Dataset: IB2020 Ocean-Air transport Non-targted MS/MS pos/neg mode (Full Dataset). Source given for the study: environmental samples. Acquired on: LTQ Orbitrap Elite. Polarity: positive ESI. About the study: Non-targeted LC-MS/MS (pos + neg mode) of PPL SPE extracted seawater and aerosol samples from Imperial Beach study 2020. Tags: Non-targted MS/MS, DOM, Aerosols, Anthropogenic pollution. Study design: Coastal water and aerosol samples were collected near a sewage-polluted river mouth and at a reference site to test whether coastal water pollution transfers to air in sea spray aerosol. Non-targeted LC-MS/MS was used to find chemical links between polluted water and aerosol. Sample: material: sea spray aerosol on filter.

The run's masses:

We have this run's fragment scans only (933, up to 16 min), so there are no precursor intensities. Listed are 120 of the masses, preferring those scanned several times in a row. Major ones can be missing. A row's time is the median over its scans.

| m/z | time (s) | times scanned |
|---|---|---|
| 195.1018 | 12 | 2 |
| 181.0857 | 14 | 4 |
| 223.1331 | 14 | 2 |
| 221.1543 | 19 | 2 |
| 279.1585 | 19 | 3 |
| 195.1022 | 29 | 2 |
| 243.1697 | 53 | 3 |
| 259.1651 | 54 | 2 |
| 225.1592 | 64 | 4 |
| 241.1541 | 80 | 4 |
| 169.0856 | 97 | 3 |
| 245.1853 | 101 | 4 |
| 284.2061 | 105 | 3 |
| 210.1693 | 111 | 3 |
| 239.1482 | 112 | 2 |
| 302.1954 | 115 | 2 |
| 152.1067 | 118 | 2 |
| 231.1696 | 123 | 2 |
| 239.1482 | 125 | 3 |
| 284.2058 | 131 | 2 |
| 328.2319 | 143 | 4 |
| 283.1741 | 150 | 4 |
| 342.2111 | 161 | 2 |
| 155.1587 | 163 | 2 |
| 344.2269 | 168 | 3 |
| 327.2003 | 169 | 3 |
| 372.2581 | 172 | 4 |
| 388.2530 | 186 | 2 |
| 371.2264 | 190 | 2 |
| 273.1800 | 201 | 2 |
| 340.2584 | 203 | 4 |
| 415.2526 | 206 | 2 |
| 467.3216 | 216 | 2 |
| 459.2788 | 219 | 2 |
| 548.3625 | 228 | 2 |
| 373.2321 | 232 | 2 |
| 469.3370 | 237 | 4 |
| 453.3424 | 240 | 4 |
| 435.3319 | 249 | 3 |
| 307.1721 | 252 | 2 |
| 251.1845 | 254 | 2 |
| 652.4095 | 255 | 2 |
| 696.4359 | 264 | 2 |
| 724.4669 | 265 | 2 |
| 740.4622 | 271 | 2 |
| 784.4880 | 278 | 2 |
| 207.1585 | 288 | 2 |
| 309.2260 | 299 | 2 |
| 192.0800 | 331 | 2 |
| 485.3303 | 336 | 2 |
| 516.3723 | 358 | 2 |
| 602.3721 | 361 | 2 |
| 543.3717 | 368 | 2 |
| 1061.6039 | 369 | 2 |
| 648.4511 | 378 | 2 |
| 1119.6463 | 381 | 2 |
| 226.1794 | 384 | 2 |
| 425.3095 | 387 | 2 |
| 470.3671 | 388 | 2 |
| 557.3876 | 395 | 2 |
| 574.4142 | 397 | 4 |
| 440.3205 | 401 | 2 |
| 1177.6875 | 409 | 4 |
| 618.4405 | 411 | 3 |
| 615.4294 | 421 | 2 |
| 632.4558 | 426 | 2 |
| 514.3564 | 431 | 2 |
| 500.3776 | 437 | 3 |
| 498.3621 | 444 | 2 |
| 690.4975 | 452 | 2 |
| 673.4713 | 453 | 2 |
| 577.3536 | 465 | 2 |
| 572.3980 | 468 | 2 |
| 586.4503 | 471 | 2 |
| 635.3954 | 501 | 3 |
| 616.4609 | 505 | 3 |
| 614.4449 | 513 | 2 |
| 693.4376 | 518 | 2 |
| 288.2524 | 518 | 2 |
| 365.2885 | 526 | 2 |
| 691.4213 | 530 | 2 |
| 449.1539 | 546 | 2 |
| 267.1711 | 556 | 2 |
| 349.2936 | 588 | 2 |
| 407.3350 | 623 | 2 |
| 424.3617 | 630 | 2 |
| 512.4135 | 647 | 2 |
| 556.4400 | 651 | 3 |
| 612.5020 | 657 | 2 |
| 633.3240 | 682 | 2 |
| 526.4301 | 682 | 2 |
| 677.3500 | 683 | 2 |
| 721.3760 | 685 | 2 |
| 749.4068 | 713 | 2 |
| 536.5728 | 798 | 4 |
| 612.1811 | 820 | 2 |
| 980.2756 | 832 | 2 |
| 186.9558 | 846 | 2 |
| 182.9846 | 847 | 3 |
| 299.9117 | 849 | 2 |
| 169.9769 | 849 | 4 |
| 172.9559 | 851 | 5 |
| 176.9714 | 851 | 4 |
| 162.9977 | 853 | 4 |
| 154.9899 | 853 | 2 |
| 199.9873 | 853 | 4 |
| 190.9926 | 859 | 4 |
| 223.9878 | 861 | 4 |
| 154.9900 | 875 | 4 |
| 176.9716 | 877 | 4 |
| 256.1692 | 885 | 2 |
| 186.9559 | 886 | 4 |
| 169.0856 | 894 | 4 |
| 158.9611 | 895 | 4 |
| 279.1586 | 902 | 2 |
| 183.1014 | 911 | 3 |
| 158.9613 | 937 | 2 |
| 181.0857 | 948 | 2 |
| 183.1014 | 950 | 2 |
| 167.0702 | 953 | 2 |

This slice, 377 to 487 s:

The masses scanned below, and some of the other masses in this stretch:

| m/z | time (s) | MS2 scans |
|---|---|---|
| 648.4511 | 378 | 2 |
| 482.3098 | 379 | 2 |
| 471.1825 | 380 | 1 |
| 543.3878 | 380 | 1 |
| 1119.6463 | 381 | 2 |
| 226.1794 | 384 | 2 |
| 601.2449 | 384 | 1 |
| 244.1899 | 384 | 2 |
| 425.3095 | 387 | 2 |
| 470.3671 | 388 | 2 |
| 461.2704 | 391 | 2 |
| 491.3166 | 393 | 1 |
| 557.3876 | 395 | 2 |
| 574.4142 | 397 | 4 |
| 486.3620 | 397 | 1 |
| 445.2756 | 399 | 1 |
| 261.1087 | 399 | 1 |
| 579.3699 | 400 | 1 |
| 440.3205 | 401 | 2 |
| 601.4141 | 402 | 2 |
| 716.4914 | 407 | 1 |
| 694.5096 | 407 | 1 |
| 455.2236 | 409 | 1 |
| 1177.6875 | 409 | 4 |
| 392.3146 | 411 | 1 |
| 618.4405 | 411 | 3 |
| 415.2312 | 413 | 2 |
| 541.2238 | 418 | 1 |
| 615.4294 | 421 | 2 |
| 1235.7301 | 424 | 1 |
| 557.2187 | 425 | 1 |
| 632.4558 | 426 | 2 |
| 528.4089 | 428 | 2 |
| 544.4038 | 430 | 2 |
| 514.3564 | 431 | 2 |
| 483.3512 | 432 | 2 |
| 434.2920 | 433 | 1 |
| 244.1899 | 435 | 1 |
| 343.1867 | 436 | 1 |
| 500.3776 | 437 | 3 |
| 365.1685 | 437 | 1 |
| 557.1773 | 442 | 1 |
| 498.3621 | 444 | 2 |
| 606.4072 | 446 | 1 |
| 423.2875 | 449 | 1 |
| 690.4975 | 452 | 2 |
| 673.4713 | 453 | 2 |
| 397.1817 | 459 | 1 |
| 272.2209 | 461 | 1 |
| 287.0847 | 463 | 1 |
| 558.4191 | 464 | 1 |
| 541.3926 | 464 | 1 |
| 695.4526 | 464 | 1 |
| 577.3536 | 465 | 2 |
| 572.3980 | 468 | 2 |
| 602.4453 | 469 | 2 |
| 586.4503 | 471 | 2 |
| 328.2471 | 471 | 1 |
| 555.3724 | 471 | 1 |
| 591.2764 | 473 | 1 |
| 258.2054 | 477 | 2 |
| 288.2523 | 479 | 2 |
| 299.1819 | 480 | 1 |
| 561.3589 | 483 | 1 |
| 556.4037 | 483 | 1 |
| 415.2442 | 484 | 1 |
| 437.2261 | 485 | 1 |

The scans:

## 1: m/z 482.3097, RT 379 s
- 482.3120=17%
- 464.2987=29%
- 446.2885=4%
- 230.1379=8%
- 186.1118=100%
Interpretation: The ion is C26H44NO7+. (p = 0.99).
Peak formulas, by exact mass: 186.1118: C9H16NO3+; 230.1379: C11H20NO4+; 446.2885: C26H40NO5+ (2 H2O lost); 464.2987: C26H42NO6+ (H2O lost); 482.3120: precursor

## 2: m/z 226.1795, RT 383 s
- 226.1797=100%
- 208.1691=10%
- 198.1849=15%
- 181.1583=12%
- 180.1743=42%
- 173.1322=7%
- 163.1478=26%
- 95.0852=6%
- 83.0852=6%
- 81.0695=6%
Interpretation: The ion is C13H24NO2+. (p = 1.00).
Peak formulas, by exact mass: 81.0695: C6H9+ (C7H15NO2 lost); 83.0852: C6H11+ (C7H13NO2 lost); 95.0852: C7H11+ (C6H13NO2 lost); 163.1478: C12H19+ (CH5NO2 lost); 173.1322: C13H17+ (2 H2O + NH3 lost); 180.1743: C12H22N+ (CH2O2 lost); 181.1583: C12H21O+ (CH3NO lost); 198.1849: C12H24NO+ (CO lost); 208.1691: C13H22NO+ (H2O lost); 226.1797: precursor

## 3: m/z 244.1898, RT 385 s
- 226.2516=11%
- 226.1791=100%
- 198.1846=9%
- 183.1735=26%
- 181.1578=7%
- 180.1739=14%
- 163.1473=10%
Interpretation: Likely formula C13H25NO3 ([M+H]+, ion C13H26NO3+). (p = 0.93). Likely class: Fatty Acyls.
Peak formulas, by exact mass: 163.1473: C12H19+; 180.1739: C12H22N+ (CH2O2 + H2O lost); 181.1578: C12H21O+ (CH5NO2 lost); 183.1735: C12H23O+ (CH3NO2 lost); 198.1846: C12H24NO+ (CH2O2 lost); 226.1791: C13H24NO2+ (H2O lost)
Ranked candidates for C13H25NO3 [M+H]+: 13-amino-13-oxotridecanoic acid, NC(=O)CCCCCCCCCCCC(=O)O (in silico) 0.21; not listed 0.79

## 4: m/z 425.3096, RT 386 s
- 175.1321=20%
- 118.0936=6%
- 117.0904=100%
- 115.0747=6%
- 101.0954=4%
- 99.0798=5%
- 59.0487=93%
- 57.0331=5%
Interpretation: Level 2: PPG (7) | C21H44O8 | [M+H]+ | CC(O)COC(C)COC(C)COC(C)COC(C)COC(C)COC(C)CO No standard was run, so an isomer is possible. Belongs to Organic oxygen compounds > Organooxygen compounds.
Peak formulas, by exact mass: 57.0331: C3H5O+; 59.0487: C3H7O+; 99.0798: C6H11O+; 101.0954: C6H13O+; 117.0904: C6H13O2+; 175.1321: C9H19O3+

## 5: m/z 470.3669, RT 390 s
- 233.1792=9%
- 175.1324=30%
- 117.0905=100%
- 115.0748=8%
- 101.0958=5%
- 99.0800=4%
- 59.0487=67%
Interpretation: Likely formula C23H48O8 ([M+NH4]+, ion C23H52NO8+). (p = 0.97). Likely class: Organooxygen compounds.
Peak formulas, by exact mass: 59.0487: C3H7O+; 99.0800: C6H11O+; 101.0958: C6H13O+; 115.0748: C6H11O2+; 117.0905: C6H13O2+; 175.1324: C9H19O3+
Ranked candidates for C23H48O8 [M+NH4]+: CCOCC(C)OCC(C)OCC(C)OCC(C)OCC(C)OCC(C)OCC(C)O 0.19; CCOC(C)COC(C)COC(C)COC(C)COC(C)COC(C)COC(C)CO 0.18; not listed 0.63

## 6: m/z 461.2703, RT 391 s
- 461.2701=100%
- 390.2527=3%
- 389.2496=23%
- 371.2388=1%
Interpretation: Likely formula C21H42O9 ([M+Na]+, ion C21H42NaO9+). (p = 0.99).
Peak formulas, by exact mass: 371.2388: C18H36NaO6+ (C3H6O3 lost); 389.2496: C18H38NaO7+ (C3H4O2 lost); 461.2701: precursor
Ranked candidates for C21H42O9 [M+Na]+: CCCCCCOCCOCCOCCOCCOCCOCCOCCC(=O)O 0.49; CC(O)COC(C)COC(C)COC(C)COC(C)COC(C)COCCC(=O)O 0.04; CC(O)COC(C)COC(C)COC(C)COC(C)COC(C)COC(C)C(=O)O (in silico) 0.04; not listed 0.43

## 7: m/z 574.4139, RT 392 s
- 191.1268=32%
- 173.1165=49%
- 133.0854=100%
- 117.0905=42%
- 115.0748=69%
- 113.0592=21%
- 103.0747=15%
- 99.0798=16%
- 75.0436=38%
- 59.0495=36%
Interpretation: Likely formula C27H56O11 ([M+NH4]+, ion C27H60NO11+). (p = 0.95).
Peak formulas, by exact mass: 59.0495: C3H7O+; 75.0436: C3H7O2+; 99.0798: C6H11O+; 103.0747: C5H11O2+; 113.0592: C6H9O2+; 115.0748: C6H11O2+; 117.0905: C6H13O2+; 133.0854: C6H13O3+; 173.1165: C9H17O3+; 191.1268: C9H19O4+

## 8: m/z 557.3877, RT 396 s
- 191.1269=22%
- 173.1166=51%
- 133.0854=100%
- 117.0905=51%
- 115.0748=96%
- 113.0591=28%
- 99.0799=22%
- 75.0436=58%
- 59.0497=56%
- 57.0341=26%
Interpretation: Comes out with scan 7, and the two masses fit one molecule, C27H56O11, as [M+NH4]+ there and [M+H]+ here. So this ion is probably C27H57O11+.
Peak formulas, by exact mass: 57.0341: C3H5O+; 59.0497: C3H7O+; 75.0436: C3H7O2+; 99.0799: C6H11O+; 113.0591: C6H9O2+; 115.0748: C6H11O2+; 117.0905: C6H13O2+; 133.0854: C6H13O3+; 173.1166: C9H17O3+; 191.1269: C9H19O4+

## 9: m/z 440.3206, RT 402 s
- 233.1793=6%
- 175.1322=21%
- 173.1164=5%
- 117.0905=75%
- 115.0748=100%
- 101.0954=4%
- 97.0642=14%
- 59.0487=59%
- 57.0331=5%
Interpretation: Likely formula C21H42O8 ([M+NH4]+, ion C21H46NO8+). (p = 1.00). Likely class: Organooxygen compounds.
Peak formulas, by exact mass: 57.0331: C3H5O+; 59.0487: C3H7O+; 97.0642: C6H9O+; 101.0954: C6H13O+; 115.0748: C6H11O2+; 117.0905: C6H13O2+; 173.1164: C9H17O3+; 175.1322: C9H19O3+
Ranked candidates for C21H42O8 [M+NH4]+: CC(O)COC(C)COC(C)COC(C)COC(C)COC(C)COCC1CO1 (in silico) 0.10; CC(=O)COC(C)COC(C)COC(C)COC(C)COC(C)COC(C)CO (in silico) 0.03; not listed 0.87

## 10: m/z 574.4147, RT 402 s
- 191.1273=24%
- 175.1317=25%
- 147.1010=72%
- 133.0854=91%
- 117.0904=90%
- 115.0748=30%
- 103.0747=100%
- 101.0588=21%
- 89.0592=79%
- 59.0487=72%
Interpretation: Likely formula C27H56O11 ([M+NH4]+, ion C27H60NO11+). (p = 0.91). Likely class: Organooxygen compounds.
Peak formulas, by exact mass: 59.0487: C3H7O+; 89.0592: C4H9O2+; 101.0588: C5H9O2+; 103.0747: C5H11O2+; 115.0748: C6H11O2+; 117.0904: C6H13O2+; 133.0854: C6H13O3+; 147.1010: C7H15O3+; 175.1317: C9H19O3+; 191.1273: C9H19O4+

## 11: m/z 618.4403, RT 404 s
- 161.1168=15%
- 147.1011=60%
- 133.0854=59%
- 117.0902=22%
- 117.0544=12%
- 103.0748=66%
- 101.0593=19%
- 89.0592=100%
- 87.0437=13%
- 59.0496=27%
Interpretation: Likely formula C29H60O12 ([M+NH4]+, ion C29H64NO12+). (p = 0.96). Likely class: Organooxygen compounds.
Peak formulas, by exact mass: 59.0496: C3H7O+; 87.0437: C4H7O2+; 89.0592: C4H9O2+; 101.0593: C5H9O2+; 103.0748: C5H11O2+; 117.0544: C5H9O3+; 117.0902: C6H13O2+; 133.0854: C6H13O3+; 147.1011: C7H15O3+; 161.1168: C8H17O3+

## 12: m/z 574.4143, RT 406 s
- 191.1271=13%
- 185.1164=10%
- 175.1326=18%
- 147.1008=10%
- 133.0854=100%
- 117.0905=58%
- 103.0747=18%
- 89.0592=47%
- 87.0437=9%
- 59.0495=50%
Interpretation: Likely formula C27H56O11 ([M+NH4]+, ion C27H60NO11+). (p = 0.90). Likely class: Organooxygen compounds.
Peak formulas, by exact mass: 59.0495: C3H7O+; 87.0437: C4H7O2+; 89.0592: C4H9O2+; 103.0747: C5H11O2+; 117.0905: C6H13O2+; 133.0854: C6H13O3+; 147.1008: C7H15O3+; 175.1326: C9H19O3+; 185.1164: C10H17O3+; 191.1271: C9H19O4+

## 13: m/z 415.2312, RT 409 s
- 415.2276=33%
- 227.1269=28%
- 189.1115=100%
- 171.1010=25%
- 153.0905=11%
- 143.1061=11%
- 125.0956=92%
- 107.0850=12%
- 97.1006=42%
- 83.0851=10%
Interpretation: The ion is C21H35O8+. (p = 0.94).
Peak formulas, by exact mass: 83.0851: C6H11+; 97.1006: C7H13+; 107.0850: C8H11+; 125.0956: C8H13O+; 143.1061: C8H15O2+; 153.0905: C9H13O2+; 171.1010: C9H15O3+; 189.1115: C9H17O4+; 227.1269: C12H19O4+ (C9H16O4 lost); 415.2276: precursor

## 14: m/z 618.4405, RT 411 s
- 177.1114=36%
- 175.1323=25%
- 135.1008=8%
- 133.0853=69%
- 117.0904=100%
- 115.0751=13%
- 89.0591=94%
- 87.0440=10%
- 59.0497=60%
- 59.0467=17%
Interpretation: Likely formula C29H60O12 ([M+NH4]+, ion C29H64NO12+). (p = 0.95). Likely class: Organooxygen compounds.
Peak formulas, by exact mass: 59.0497: C3H7O+; 87.0440: C4H7O2+; 89.0591: C4H9O2+; 115.0751: C6H11O2+; 117.0904: C6H13O2+; 133.0853: C6H13O3+; 135.1008: C6H15O3+; 175.1323: C9H19O3+; 177.1114: C8H17O4+
Ranked candidates for C29H60O12 [M+NH4]+: CC(CO)OCC(C)OCC(C)OCC(C)OCC(C)OCC(C)OCC(C)OCCOCCOCCOCCO (in silico) 0.19; not listed 0.81

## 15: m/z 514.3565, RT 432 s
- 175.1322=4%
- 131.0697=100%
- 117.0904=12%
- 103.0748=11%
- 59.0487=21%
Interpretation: Likely formula C24H48O10 ([M+NH4]+, ion C24H52NO10+). (p = 0.98).
Peak formulas, by exact mass: 59.0487: C3H7O+; 103.0748: C5H11O2+; 117.0904: C6H13O2+; 131.0697: C6H11O3+; 175.1322: C9H19O3+
Ranked candidates for C24H48O10 [M+NH4]+: CC(O)COC(C)COC(C)COC(C)COC(C)COC(C)COC(C)COC(C)C(=O)O (in silico) 0.16; CC(O)COC(C)COC(C)COC(C)C(=O)OC(C)COC(C)COC(C)COC(C)CO 0.08; CC(O)COC(C)COC(C)COC(C)COC(C)COC(C)COC(C)COCCC(=O)O 0.04; not listed 0.72

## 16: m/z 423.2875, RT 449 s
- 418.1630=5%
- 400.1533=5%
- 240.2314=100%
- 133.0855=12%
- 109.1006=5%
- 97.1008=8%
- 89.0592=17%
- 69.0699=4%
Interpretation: Ion formula probably C20H43N2O5S+. (p = 0.58).
Peak formulas, by exact mass: 69.0699: C5H9+; 97.1008: C7H13+; 109.1006: C8H13+; 240.2314: C15H30NO+ (C5H13NO4S lost)
Ranked candidates for C20H42N2O5S [M+H]+: CCCCCCCCCCCC(=O)NCCC[N+](C)(C)CC(O)CS(=O)(=O)[O-] 0.43; not listed 0.57

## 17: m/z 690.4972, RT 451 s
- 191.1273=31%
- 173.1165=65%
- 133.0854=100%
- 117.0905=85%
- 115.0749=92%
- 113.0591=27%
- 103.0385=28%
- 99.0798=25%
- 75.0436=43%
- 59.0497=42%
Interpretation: Likely formula C33H68O13 ([M+NH4]+, ion C33H72NO13+). (p = 0.92).
Peak formulas, by exact mass: 59.0497: C3H7O+; 75.0436: C3H7O2+; 99.0798: C6H11O+; 103.0385: C4H7O3+; 113.0591: C6H9O2+; 115.0749: C6H11O2+; 117.0905: C6H13O2+; 133.0854: C6H13O3+; 173.1165: C9H17O3+; 191.1273: C9H19O4+

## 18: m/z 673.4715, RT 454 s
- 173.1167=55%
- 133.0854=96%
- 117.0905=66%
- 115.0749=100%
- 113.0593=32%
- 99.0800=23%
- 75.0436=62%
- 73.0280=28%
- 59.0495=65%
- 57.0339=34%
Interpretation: Appears at about the same time as scan 17, and together they fit one molecule, C33H68O13, as [M+NH4]+ there and [M+H]+ here. That would make the ion C33H69O13+.
Peak formulas, by exact mass: 57.0339: C3H5O+; 59.0495: C3H7O+; 73.0280: C3H5O2+; 75.0436: C3H7O2+; 99.0800: C6H11O+; 113.0593: C6H9O2+; 115.0749: C6H11O2+; 117.0905: C6H13O2+; 133.0854: C6H13O3+; 173.1167: C9H17O3+
Ranked candidates for C33H68O13 [M+H]+: CC(COCC(C)OC(C)COCC(C)OC(C)CO)OCC(O)COCC(C)OCC(C)OC(C)COCC(C)OC(C)CO 0.18; CC(O)COC(C)COC(C)COC(C)COC(C)COC(C)COC(C)COC(C)COC(C)COC(C)COCC(O)CO (in silico) 0.04; CC(CO)OCC(C)OCC(C)OCC(C)OCC(C)OCC(C)OCC(C)OCC(C)OCC(C)OCC(C)OCC(O)CO (in silico) 0.04; not listed 0.74

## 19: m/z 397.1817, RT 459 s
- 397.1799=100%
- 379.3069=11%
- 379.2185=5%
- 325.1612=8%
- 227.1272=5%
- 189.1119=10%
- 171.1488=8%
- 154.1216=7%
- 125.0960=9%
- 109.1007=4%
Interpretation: Ion formula probably C18H30NaO8+. This scan alone may not settle the call. (p = 0.80).
Peak formulas, by exact mass: 109.1007: C8H13+; 125.0960: C8H13O+; 189.1119: C9H17O4+; 227.1272: C12H19O4+ (C6H11NaO4 lost); 325.1612: C15H26NaO6+ (C3H4O2 lost); 397.1799: precursor

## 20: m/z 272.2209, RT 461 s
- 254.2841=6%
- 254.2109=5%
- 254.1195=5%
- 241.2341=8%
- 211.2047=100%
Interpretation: The ion is C15H30NO3+. This scan alone may not settle the call. (p = 0.93).
Peak formulas, by exact mass: 211.2047: C14H27O+ (CH3NO2 lost); 254.2109: C15H28NO2+ (H2O lost)

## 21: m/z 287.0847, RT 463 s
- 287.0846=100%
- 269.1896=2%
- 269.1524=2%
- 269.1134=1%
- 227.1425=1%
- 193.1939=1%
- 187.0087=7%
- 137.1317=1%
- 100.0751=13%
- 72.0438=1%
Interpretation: Fragments with one fitting formula: 100.0751 C5H10NO+, 72.0438 C3H6NO+. Formula: undetermined. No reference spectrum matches.

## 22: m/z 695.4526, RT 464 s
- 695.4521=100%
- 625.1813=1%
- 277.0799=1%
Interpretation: Ion formula probably C33H68NaO13+. This ion alone may not settle the call.

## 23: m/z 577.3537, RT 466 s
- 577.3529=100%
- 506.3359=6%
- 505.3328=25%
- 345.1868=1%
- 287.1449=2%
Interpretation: Likely formula C27H54O11 ([M+Na]+, ion C27H54NaO11+). (p = 0.87).
Peak formulas, by exact mass: 287.1449: C12H24NaO6+; 345.1868: C15H30NaO7+; 505.3328: C24H50NaO9+ (C3H4O2 lost); 577.3529: precursor
Ranked candidates for C27H54O11 [M+Na]+: CC(O)COC(C)COC(C)COC(C)COC(C)COC(C)COC(C)COC(C)COCCC(=O)O 0.29; CCCCCCCCOCCOCCOCCOCCOCCOCCOCCOCCOCCC(=O)O 0.27; not listed 0.44

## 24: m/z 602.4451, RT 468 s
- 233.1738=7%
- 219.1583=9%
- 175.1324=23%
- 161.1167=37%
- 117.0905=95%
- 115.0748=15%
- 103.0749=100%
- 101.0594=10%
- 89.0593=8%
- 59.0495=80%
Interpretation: Likely formula C29H60O11 ([M+NH4]+, ion C29H64NO11+). (p = 0.98). Likely class: Organooxygen compounds.
Peak formulas, by exact mass: 59.0495: C3H7O+; 89.0593: C4H9O2+; 101.0594: C5H9O2+; 103.0749: C5H11O2+; 115.0748: C6H11O2+; 117.0905: C6H13O2+; 161.1167: C8H17O3+; 175.1324: C9H19O3+; 219.1583: C11H23O4+; 233.1738: C12H25O4+
Ranked candidates for C29H60O11 [M+NH4]+: CC(O)COC(C)COC(C)COC(C)COC(C)COC(C)COC(C)COC(C)COC(C)COCCO (in silico) 0.09; CCOCC(O)COC(C)COC(C)COC(C)COC(C)COC(C)COC(C)COC(C)COC(C)CO 0.04; not listed 0.87

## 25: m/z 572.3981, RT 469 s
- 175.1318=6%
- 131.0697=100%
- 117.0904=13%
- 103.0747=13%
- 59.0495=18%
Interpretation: Comes out with scan 23, and together they fit one molecule, C27H54O11, as [M+Na]+ there and [M+NH4]+ here. That would make the ion C27H58NO11+.
Peak formulas, by exact mass: 59.0495: C3H7O+; 103.0747: C5H11O2+; 117.0904: C6H13O2+; 131.0697: C6H11O3+; 175.1318: C9H19O3+
Ranked candidates for C27H54O11 [M+NH4]+: CC(O)COC(C)COC(C)COC(C)COC(C)COC(C)COC(C)COC(C)COC(C)C(=O)O (in silico) 0.21; CC(O)COC(C)COC(C)COC(C)C(=O)OC(C)COC(C)COC(C)COC(C)COC(C)CO 0.06; CC(O)COC(C)COC(C)COC(C)COC(C)COC(C)COC(C)COC(C)COCCC(=O)O 0.04; not listed 0.69

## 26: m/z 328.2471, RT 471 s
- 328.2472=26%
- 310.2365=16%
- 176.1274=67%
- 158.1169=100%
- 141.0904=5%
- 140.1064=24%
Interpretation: Level 3: C18H33NO4 | [M+H]+ | CC(C)CC1NC(=O)CCCCCCCC(C)OC(=O)CC1O or isomer.
Peak formulas, by exact mass: 140.1064: C8H14NO+ (C10H20O3 lost); 158.1169: C8H16NO2+ (C10H18O2 lost); 176.1274: C8H18NO3+ (C10H16O lost); 310.2365: C18H32NO3+ (H2O lost); 328.2472: precursor

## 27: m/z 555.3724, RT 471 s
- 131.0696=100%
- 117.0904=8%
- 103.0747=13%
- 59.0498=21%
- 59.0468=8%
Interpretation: Ion formula probably C27H55O11+. (p = 0.85).
Peak formulas, by exact mass: 59.0498: C3H7O+; 103.0747: C5H11O2+; 117.0904: C6H13O2+; 131.0696: C6H11O3+

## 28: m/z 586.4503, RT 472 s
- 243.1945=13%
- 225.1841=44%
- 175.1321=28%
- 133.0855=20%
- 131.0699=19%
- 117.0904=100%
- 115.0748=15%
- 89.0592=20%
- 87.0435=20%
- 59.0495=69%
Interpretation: Likely formula C29H60O10 ([M+NH4]+, ion C29H64NO10+). (p = 0.71).
Peak formulas, by exact mass: 59.0495: C3H7O+; 87.0435: C4H7O2+; 89.0592: C4H9O2+; 115.0748: C6H11O2+; 117.0904: C6H13O2+; 131.0699: C6H11O3+; 133.0855: C6H13O3+; 175.1321: C9H19O3+; 225.1841: C14H25O2+; 243.1945: C14H27O3+
Ranked candidates for C29H60O10 [M+NH4]+: CCOCC(C)OCC(C)OCC(C)OCC(C)OCC(C)OCC(C)OCC(C)OCC(C)OCC(C)O 0.07; CCOC(C)COC(C)COC(C)COC(C)COC(C)COC(C)COC(C)COC(C)COC(C)CO 0.07; not listed 0.86

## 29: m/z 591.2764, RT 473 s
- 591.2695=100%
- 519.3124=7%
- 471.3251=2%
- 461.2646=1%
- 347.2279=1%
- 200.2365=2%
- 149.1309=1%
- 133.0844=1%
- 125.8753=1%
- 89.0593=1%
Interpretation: Fragments with one fitting formula: 89.0593 C4H9O2+. Formula: undetermined. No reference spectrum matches.

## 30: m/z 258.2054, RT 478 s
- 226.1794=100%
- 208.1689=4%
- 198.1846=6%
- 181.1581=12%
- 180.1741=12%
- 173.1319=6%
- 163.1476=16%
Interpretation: Likely formula C14H27NO3 ([M+H]+, ion C14H28NO3+). (p = 0.98). Likely class: Fatty Acyls.
Peak formulas, by exact mass: 163.1476: C12H19+; 173.1319: C13H17+; 180.1741: C12H22N+ (C2H6O3 lost); 181.1581: C12H21O+ (C2H7NO2 lost); 198.1846: C12H24NO+ (C2H4O2 lost); 208.1689: C13H22NO+; 226.1794: C13H24NO2+ (CH4O lost)
Ranked candidates for C14H27NO3 [M+H]+: COC(=O)CCCCCCCCCCCC(N)=O (in silico) 0.09; 14-amino-14-oxotetradecanoic acid, NC(=O)CCCCCCCCCCCCC(=O)O (in silico) 0.03; not listed 0.88

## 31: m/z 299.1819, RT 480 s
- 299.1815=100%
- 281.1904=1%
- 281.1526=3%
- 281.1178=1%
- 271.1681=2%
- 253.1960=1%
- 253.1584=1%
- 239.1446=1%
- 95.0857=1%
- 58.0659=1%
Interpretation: Formula: undetermined. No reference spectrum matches.

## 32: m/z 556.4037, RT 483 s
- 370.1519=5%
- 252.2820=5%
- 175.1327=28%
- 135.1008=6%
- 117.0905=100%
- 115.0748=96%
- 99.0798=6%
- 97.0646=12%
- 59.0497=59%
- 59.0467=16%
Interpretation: Likely formula C27H54O10 ([M+NH4]+, ion C27H58NO10+). (p = 0.86). Likely class: Organooxygen compounds.
Peak formulas, by exact mass: 59.0497: C3H7O+; 97.0646: C6H9O+; 99.0798: C6H11O+; 115.0748: C6H11O2+; 117.0905: C6H13O2+; 135.1008: C6H15O3+; 175.1327: C9H19O3+

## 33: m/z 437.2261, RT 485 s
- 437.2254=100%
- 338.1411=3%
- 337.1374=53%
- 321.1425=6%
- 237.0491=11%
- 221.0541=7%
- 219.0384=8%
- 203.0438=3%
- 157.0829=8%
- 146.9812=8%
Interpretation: Likely formula C18H39O8P ([M+Na]+, ion C18H39NaO8P+). (p = 0.97). Likely class: Organic phosphoric acids and derivatives.
Peak formulas, by exact mass: 146.9812: C2H5NaO4P+; 157.0829: C6H14NaO3+; 203.0438: C6H13NaO4P+; 219.0384: C6H13NaO5P+; 221.0541: C6H15NaO5P+; 237.0491: C6H15NaO6P+; 321.1425: C12H27NaO6P+ (C6H12O2 lost); 337.1374: C12H27NaO7P+ (C6H12O lost); 437.2254: precursor
Ranked candidates for C18H39O8P [M+Na]+: bis(2-butoxyethyl) 2-(4-hydroxybutoxy)ethyl phosphate, CCCCOCCOP(=O)(OCCOCCCC)OCCOCCCCO 0.36; bis(2-butoxyethyl) 2-(3-hydroxybutoxy)ethyl phosphate, CCCCOCCOP(=O)(OCCOCCCC)OCCOCCC(C)O 0.25; bis(2-butoxyethyl) 2-(2-hydroxybutoxy)ethyl phosphate, CCCCOCCOP(=O)(OCCOCCCC)OCCOCC(O)CC (in silico) 0.04; not listed 0.35

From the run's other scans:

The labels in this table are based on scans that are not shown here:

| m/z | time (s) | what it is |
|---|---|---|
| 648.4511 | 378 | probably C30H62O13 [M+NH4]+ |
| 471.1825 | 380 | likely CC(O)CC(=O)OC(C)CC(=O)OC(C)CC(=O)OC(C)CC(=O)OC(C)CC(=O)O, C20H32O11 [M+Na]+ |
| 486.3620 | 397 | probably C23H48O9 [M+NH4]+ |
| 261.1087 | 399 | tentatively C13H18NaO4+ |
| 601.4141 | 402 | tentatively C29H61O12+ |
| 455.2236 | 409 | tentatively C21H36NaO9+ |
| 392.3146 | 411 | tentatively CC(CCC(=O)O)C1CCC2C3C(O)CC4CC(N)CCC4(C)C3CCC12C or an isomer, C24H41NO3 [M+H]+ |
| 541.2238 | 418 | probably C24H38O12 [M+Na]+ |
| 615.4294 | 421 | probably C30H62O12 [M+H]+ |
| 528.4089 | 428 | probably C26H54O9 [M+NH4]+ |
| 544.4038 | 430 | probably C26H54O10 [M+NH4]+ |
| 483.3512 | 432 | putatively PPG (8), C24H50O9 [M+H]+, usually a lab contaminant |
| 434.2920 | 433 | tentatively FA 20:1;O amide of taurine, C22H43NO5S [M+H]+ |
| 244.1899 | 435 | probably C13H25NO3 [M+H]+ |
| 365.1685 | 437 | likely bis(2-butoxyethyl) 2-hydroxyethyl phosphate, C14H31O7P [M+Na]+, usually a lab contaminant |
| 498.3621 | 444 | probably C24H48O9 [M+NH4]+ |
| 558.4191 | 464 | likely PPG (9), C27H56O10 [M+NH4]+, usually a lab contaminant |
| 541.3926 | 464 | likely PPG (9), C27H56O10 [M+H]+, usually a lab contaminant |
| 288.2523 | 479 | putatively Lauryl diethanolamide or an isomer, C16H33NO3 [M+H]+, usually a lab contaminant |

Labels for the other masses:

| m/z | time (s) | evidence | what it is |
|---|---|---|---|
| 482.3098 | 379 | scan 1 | C26H44NO7+ |
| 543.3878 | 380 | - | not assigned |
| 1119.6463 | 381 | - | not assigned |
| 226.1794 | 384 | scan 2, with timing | probably [M+H-H2O]+ of the molecule that gives 244.1899 (C13H25NO3) |
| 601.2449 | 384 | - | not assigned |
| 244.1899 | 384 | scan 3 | probably C13H25NO3 [M+H]+ |
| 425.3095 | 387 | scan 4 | putatively PPG (7), C21H44O8 [M+H]+, usually a lab contaminant |
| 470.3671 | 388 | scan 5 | probably C23H48O8 [M+NH4]+ |
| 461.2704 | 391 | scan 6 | probably C21H42O9 [M+Na]+ |
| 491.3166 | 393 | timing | probably [M+Na]+ of the molecule that gives 486.3620 (C23H48O9) |
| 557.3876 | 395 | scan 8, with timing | probably [M+H]+ of the molecule that gives 574.4142 (C27H56O11) |
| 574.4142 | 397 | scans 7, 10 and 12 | probably C27H56O11 [M+NH4]+ |
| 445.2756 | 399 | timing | probably [M+Na]+ of the molecule that gives 440.3205 (C21H42O8) |
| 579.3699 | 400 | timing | probably [M+Na]+ of the molecule that gives 574.4142 (C27H56O11) |
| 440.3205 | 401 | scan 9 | probably C21H42O8 [M+NH4]+ |
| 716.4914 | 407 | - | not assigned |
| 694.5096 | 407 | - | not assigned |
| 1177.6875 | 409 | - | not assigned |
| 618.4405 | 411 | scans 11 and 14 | probably C29H60O12 [M+NH4]+ |
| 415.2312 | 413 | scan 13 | C21H35O8+ |
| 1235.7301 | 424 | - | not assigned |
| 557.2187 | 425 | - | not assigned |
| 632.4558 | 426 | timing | probably [M+NH4]+ of the molecule that gives 615.4294 (C30H62O12) |
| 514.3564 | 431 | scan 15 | probably C24H48O10 [M+NH4]+ |
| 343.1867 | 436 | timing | probably [M+H]+ of the molecule that gives 365.1685 (likely bis(2-butoxyethyl) 2-hydroxyethyl phosphate), usually a lab contaminant |
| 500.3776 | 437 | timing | probably [M+NH4]+ of the molecule that gives 483.3512 (putatively PPG (8)), usually a lab contaminant |
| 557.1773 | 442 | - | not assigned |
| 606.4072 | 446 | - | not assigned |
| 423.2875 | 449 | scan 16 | tentatively C20H43N2O5S+ |
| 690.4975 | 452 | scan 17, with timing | probably [M+NH4]+ of the molecule that gives 673.4713 (C33H68O13) |
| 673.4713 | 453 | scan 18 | probably C33H68O13 [M+H]+ |
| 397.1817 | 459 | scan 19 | tentatively C18H30NaO8+ |
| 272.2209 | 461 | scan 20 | probably C15H30NO3+ |
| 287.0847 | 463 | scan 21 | not assigned |
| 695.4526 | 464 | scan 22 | tentatively C33H68NaO13+ |
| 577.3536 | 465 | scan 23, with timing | probably [M+Na]+ of the molecule that gives 572.3980 (C27H54O11) |
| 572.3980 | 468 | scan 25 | probably C27H54O11 [M+NH4]+ |
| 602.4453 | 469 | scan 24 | probably C29H60O11 [M+NH4]+ |
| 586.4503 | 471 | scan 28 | probably C29H60O10 [M+NH4]+ |
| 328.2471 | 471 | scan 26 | tentatively CC(C)CC1NC(=O)CCCCCCCC(C)OC(=O)CC1O or an isomer, C18H33NO4 [M+H]+ |
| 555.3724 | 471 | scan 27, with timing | probably [M+H]+ of the molecule that gives 572.3980 (C27H54O11) |
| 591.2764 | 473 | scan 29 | not assigned |
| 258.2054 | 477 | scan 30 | probably C14H27NO3 [M+H]+ |
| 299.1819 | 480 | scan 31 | not assigned |
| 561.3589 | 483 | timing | probably [M+Na]+ of the molecule that gives 556.4037 (C27H54O10) |
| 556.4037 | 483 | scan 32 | probably C27H54O10 [M+NH4]+ |
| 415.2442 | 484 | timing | probably [M+H]+ of the molecule that gives 437.2261 (C18H39O8P) |
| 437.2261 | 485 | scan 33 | probably C18H39O8P [M+Na]+ |

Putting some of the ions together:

- At 384 s, 2 masses probably come from one molecule, C13H25NO3: 244.1899 [M+H]+ and 226.1794 [M+H-H2O]+.
- At 397 s, 3 masses probably come from one molecule, C27H56O11: 574.4142 [M+NH4]+, 557.3876 [M+H]+ and 579.3699 [M+Na]+.
- At 397 s, 2 masses probably come from one molecule, C23H48O9: 486.3620 [M+NH4]+ and 491.3166 [M+Na]+.
- At 401 s, 2 masses probably come from one molecule, C21H42O8: 440.3205 [M+NH4]+ and 445.2756 [M+Na]+.
- At 421 s, 2 masses probably come from one molecule, C30H62O12: 615.4294 [M+H]+ and 632.4558 [M+NH4]+.
- At 432 s, 2 masses probably come from one molecule, putatively PPG (8) (C24H50O9), usually a lab contaminant: 483.3512 [M+H]+ and 500.3776 [M+NH4]+.
- At 437 s, 2 masses probably come from one molecule, likely bis(2-butoxyethyl) 2-hydroxyethyl phosphate (C14H31O7P), usually a lab contaminant: 365.1685 [M+Na]+ and 343.1867 [M+H]+.
- At 453 s, 2 masses probably come from one molecule, C33H68O13: 673.4713 [M+H]+ and 690.4975 [M+NH4]+.
- At 468 s, 3 masses probably come from one molecule, C27H54O11: 572.3980 [M+NH4]+, 555.3724 [M+H]+ and 577.3536 [M+Na]+.
- At 483 s, 2 masses probably come from one molecule, C27H54O10: 556.4037 [M+NH4]+ and 561.3589 [M+Na]+.
- At 485 s, 2 masses probably come from one molecule, C18H39O8P: 437.2261 [M+Na]+ and 415.2442 [M+H]+.